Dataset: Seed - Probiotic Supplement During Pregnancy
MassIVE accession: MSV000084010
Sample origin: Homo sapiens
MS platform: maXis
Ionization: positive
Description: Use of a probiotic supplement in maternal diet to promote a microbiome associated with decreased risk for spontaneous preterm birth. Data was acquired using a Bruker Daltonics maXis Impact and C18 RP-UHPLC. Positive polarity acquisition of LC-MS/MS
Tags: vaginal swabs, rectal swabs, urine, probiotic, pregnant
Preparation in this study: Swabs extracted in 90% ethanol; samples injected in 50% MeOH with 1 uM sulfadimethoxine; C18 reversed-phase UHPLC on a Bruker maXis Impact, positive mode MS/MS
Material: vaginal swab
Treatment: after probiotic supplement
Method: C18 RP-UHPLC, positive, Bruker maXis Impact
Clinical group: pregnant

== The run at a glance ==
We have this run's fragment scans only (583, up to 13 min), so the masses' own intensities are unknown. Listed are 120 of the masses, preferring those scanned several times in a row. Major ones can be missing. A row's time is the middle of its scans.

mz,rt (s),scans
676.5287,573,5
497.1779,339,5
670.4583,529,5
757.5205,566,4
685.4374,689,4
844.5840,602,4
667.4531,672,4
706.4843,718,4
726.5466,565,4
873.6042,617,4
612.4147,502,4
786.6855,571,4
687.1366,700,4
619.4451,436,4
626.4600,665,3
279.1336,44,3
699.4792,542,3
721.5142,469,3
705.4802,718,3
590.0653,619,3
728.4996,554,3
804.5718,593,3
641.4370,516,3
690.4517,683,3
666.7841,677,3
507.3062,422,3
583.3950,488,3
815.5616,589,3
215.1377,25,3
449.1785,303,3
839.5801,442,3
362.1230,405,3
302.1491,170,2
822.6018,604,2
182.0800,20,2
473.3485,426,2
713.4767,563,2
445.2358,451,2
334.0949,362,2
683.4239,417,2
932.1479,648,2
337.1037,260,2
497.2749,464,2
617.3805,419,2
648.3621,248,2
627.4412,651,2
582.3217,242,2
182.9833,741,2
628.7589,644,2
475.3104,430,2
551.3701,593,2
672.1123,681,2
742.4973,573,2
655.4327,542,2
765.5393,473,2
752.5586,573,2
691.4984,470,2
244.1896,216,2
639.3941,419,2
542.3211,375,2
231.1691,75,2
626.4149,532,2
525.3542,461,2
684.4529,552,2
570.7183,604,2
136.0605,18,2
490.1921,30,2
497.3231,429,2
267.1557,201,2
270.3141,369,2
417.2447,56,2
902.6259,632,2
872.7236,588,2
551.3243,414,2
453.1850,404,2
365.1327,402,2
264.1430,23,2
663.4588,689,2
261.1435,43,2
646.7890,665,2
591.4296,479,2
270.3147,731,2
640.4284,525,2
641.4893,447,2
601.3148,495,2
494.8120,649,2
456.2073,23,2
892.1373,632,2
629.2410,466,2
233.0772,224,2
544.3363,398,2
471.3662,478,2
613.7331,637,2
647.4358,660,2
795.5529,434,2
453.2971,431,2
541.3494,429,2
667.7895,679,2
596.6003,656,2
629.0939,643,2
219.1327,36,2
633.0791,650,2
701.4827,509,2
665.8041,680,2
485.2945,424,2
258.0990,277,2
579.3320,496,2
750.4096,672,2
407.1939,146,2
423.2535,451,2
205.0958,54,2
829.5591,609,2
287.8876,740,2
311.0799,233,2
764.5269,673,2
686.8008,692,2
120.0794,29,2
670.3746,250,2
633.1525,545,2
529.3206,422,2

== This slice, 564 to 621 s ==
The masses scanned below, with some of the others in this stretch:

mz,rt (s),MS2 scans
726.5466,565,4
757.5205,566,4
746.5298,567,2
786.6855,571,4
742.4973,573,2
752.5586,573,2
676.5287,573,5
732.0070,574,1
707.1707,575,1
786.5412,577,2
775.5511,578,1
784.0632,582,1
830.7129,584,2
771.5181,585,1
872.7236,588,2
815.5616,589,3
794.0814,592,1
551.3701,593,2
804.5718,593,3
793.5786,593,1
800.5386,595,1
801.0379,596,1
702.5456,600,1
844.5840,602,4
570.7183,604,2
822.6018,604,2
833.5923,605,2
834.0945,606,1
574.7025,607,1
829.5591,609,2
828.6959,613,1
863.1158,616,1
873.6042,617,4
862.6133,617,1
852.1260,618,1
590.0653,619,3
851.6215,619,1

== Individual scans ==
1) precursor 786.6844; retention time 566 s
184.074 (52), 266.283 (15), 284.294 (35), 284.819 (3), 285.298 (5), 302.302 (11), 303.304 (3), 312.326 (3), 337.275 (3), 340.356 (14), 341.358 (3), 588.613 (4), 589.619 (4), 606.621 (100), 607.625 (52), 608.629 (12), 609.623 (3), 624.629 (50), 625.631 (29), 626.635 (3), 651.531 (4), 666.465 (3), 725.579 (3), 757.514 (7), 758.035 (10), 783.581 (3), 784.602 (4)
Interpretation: Losses from the precursor: C6H10O5 to 624.629, C6H12O6 to 606.621. Formula: undetermined. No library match.

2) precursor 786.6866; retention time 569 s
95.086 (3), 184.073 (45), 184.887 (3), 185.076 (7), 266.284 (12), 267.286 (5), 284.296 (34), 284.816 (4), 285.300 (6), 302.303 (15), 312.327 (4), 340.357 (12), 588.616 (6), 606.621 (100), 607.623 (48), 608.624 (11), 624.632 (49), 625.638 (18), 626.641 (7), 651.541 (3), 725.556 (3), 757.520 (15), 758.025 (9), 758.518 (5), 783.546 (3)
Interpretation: Formula only (level 4): C46H91NO8, [M+H]+.
Fragment ions: m/z 624.632 C44H82N+; m/z 340.357 C22H46NO+; m/z 302.303 C18H40NO2+; m/z 266.284 C18H36N+

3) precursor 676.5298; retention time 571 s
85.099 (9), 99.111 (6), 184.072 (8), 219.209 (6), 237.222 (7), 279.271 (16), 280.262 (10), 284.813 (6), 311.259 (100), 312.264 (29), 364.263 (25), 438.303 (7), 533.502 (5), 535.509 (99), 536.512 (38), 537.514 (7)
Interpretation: Ion formula C37H75NO7P+; adduct and structure open. Estimated probability 0.99. Class: Glycerophospholipids.
Fragment ions: m/z 535.509 C35H67O3+; m/z 533.502 C32H70O3P+; m/z 280.262 C18H34NO+; m/z 219.209 C16H27+; m/z 85.099 C6H13+

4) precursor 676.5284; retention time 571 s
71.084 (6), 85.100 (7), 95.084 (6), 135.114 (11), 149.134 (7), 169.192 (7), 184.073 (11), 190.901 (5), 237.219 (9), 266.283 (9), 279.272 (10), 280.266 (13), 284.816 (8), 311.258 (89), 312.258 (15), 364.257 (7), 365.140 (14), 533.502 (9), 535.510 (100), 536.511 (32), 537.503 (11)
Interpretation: Ion formula C37H75NO7P+; adduct and structure open. Estimated probability 0.99.
Fragment ions: m/z 535.510 C35H67O3+; m/z 533.502 C32H70O3P+; m/z 266.283 C18H36N+; m/z 237.219 C16H29O+; m/z 169.192 C12H25+; m/z 135.114 C10H15+; m/z 95.084 C7H11+; m/z 85.100 C6H13+; m/z 71.084 C5H11+

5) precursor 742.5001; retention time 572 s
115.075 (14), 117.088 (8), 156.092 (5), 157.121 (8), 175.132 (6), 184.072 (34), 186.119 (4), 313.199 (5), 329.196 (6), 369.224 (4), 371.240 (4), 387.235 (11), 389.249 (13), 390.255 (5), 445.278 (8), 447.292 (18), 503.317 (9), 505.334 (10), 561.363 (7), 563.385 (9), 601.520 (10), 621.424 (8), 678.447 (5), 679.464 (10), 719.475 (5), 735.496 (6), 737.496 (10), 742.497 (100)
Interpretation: Ranked ion formulas (unconfirmed): C40H73NO9P+, score 0.23. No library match.

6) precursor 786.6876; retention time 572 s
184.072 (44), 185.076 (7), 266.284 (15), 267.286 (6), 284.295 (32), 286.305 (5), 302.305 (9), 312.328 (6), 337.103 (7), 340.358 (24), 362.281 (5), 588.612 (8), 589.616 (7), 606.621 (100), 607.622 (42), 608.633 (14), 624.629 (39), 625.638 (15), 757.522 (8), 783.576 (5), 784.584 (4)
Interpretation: Formula C46H91NO8 ([M+H]+), rings plus double bonds: 2. No structure assigned.
Fragment ions: m/z 625.638 C41H85O3+; m/z 624.629 C40H82NO3+; m/z 608.633 C40H82NO2+; m/z 589.616 C41H81O+; m/z 362.281 C26H36N+; m/z 302.305 C18H40NO2+; m/z 286.305 C18H40NO+; m/z 284.295 C18H38NO+; m/z 266.284 C18H36N+

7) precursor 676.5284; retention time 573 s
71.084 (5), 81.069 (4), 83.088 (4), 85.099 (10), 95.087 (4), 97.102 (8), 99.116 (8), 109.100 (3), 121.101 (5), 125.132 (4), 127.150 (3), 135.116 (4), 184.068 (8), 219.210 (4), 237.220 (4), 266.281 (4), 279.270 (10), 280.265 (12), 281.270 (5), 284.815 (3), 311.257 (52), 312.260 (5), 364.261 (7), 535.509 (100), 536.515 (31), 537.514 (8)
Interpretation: Ion formula C37H75NO7P+; adduct and structure open. Estimated probability 0.99.
Fragment ions: m/z 535.509 C35H67O3+; m/z 266.281 C18H36N+; m/z 219.210 C16H27+; m/z 135.116 C10H15+; m/z 125.132 C9H17+; m/z 121.101 C9H13+; m/z 99.116 C7H15+; m/z 97.102 C7H13+; m/z 85.099 C6H13+; m/z 71.084 C5H11+

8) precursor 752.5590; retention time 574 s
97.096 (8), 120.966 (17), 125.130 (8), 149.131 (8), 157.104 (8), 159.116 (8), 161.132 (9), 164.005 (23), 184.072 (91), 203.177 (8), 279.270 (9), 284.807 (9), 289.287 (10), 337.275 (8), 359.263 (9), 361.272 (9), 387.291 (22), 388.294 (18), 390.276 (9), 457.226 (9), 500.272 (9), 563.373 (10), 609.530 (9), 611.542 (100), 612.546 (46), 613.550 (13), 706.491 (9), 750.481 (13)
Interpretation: Tentative composition C43H79NO7P+.

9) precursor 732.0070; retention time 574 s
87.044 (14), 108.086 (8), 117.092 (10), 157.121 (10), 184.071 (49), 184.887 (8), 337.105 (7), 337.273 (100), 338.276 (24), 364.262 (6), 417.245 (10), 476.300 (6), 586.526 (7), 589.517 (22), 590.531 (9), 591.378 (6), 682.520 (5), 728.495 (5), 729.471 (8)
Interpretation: Small ions: 117.092 C6H13O2+, 87.044 C4H7O2+. Formula: undetermined. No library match.

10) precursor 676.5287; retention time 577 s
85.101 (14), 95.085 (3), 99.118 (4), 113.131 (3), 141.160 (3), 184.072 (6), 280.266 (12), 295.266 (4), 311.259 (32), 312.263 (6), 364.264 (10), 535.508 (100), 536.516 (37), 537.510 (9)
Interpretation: Ion formula C37H75NO7P+; adduct and structure open. Estimated probability 1.00.
Fragment ions: m/z 535.508 C35H67O3+; m/z 85.101 C6H13+

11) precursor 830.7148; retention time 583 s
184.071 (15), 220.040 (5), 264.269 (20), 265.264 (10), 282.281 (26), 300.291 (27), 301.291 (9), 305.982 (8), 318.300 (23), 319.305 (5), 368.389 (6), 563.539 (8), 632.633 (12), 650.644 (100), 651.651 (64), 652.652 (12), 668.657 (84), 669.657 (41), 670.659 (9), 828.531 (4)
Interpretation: Ion C48H96NO9+, likely [M+H]+ of C48H95NO9; structure open. Estimated probability 0.97.
Fragment ions: m/z 668.657 C46H86NO+; m/z 651.651 C43H87O3+; m/z 650.644 C42H84NO3+; m/z 632.633 C42H82NO2+; m/z 563.539 C37H71O3+; m/z 368.389 C24H50NO+; m/z 318.300 C18H40NO3+; m/z 264.269 C18H34N+; m/z 220.040 C7H10NO7+

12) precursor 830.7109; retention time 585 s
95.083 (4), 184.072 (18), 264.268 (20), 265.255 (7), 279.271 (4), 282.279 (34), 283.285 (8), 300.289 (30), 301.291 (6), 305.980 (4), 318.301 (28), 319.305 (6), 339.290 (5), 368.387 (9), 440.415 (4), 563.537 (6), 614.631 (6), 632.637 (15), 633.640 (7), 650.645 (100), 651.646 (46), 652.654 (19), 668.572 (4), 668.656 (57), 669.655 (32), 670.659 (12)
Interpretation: Ion C48H96NO9+, likely [M+H]+ of C48H95NO9; structure open. Estimated probability 0.98.
Fragment ions: m/z 668.656 C42H86NO4+; m/z 668.572 C40H78NO6+; m/z 652.654 C42H86NO3+; m/z 650.645 C42H84NO3+; m/z 563.537 C37H71O3+; m/z 368.387 C24H50NO+; m/z 300.289 C18H38NO2+; m/z 282.279 C18H36NO+; m/z 264.268 C18H34N+

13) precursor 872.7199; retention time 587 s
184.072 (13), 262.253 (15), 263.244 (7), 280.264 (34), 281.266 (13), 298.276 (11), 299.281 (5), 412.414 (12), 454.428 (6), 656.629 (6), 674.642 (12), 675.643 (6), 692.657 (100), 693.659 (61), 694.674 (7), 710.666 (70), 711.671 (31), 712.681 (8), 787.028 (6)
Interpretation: Losses from the precursor: C6H10O5 to 710.666, C6H12O6 to 692.657. Formula: undetermined. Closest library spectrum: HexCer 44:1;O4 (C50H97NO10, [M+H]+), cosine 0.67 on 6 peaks; too weak to name it.

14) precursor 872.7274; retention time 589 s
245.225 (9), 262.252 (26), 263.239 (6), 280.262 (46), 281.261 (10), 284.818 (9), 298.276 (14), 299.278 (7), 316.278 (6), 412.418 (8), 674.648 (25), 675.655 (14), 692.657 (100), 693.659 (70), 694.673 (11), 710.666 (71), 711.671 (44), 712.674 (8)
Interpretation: Losses from the precursor: C6H10O5 to 710.666, C6H12O6 to 692.657. Formula: undetermined. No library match.

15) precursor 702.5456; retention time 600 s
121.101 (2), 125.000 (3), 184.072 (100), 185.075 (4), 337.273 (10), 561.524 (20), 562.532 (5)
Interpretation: Ion formula C39H77NO7P+; adduct and structure open. Estimated probability 0.99.
Fragment ions: m/z 562.532 C33H73NO3P+; m/z 561.524 C37H69O3+

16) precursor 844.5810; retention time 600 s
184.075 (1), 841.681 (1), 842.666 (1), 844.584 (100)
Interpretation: Tentative composition C49H83NO8P+.

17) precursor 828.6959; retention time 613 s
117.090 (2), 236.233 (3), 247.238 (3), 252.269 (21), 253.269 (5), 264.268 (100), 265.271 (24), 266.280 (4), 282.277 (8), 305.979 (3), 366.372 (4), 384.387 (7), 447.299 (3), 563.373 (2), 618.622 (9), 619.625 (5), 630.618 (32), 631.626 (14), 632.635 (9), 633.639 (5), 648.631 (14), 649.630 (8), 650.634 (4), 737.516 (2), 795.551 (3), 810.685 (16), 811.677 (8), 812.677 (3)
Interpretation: Ion C48H94NO9+, likely [M+H]+ of C48H93NO9; structure open. Estimated probability 0.99. Class: Sphingolipids.
Chance of each structure for C48H93NO9 [M+H]+: CCCCCCCCCCCCCC=CC(O)C(COC1OC(CO)C(O)C(O)C1O)NC(=O)OCCCCCCCCCCCCCCCCCCCCCCC, p=7%; something else, p=93%
Fragment ions: m/z 648.631 C46H82N+; m/z 632.635 C42H82NO2+; m/z 631.626 C43H83O2+; m/z 630.618 C42H80NO2+; m/z 282.277 C18H36NO+; m/z 264.268 C18H34N+

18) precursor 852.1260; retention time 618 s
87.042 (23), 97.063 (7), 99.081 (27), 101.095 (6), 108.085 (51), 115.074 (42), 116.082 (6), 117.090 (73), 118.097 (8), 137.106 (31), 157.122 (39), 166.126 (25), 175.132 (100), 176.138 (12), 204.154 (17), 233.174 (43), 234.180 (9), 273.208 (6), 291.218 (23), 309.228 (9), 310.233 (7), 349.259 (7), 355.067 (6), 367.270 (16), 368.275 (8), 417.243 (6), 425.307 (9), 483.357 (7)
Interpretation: Small ions: 118.097 C4H12N3O+, 87.042 C4H7O2+. Formula: undetermined. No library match.

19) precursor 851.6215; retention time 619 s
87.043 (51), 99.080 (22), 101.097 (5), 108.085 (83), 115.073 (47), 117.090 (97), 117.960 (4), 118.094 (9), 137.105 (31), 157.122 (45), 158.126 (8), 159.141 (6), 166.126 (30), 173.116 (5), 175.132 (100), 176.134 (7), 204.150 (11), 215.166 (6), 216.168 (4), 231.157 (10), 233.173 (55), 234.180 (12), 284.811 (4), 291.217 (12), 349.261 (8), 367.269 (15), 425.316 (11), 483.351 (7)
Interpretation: Small ions: 101.097 C6H13O+, 87.043 C4H7O2+. Formula: undetermined. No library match.

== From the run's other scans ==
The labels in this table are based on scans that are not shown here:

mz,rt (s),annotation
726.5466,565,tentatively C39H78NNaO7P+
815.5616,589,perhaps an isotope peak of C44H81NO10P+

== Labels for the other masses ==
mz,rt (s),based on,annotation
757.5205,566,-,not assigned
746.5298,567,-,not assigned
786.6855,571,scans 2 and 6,probably C46H91NO8 [M+H]+
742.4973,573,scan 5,not assigned
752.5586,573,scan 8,tentatively C43H79NO7P+
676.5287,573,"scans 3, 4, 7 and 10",C37H75NO7P+
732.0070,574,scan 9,not assigned
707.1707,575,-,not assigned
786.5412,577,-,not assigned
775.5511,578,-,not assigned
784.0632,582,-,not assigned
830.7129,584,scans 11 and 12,probably C48H95NO9 [M+H]+
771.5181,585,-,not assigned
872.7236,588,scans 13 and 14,not assigned
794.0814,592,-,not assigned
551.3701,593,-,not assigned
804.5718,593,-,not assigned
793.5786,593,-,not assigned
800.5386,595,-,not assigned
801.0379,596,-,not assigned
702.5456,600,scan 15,C39H77NO7P+
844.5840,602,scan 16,tentatively C49H83NO8P+
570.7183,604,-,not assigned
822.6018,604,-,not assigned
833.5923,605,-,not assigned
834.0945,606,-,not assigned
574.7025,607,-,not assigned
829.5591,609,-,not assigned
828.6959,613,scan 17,probably C48H93NO9 [M+H]+
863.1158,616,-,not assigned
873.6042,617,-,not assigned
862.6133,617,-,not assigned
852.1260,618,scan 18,not assigned
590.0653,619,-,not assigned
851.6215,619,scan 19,not assigned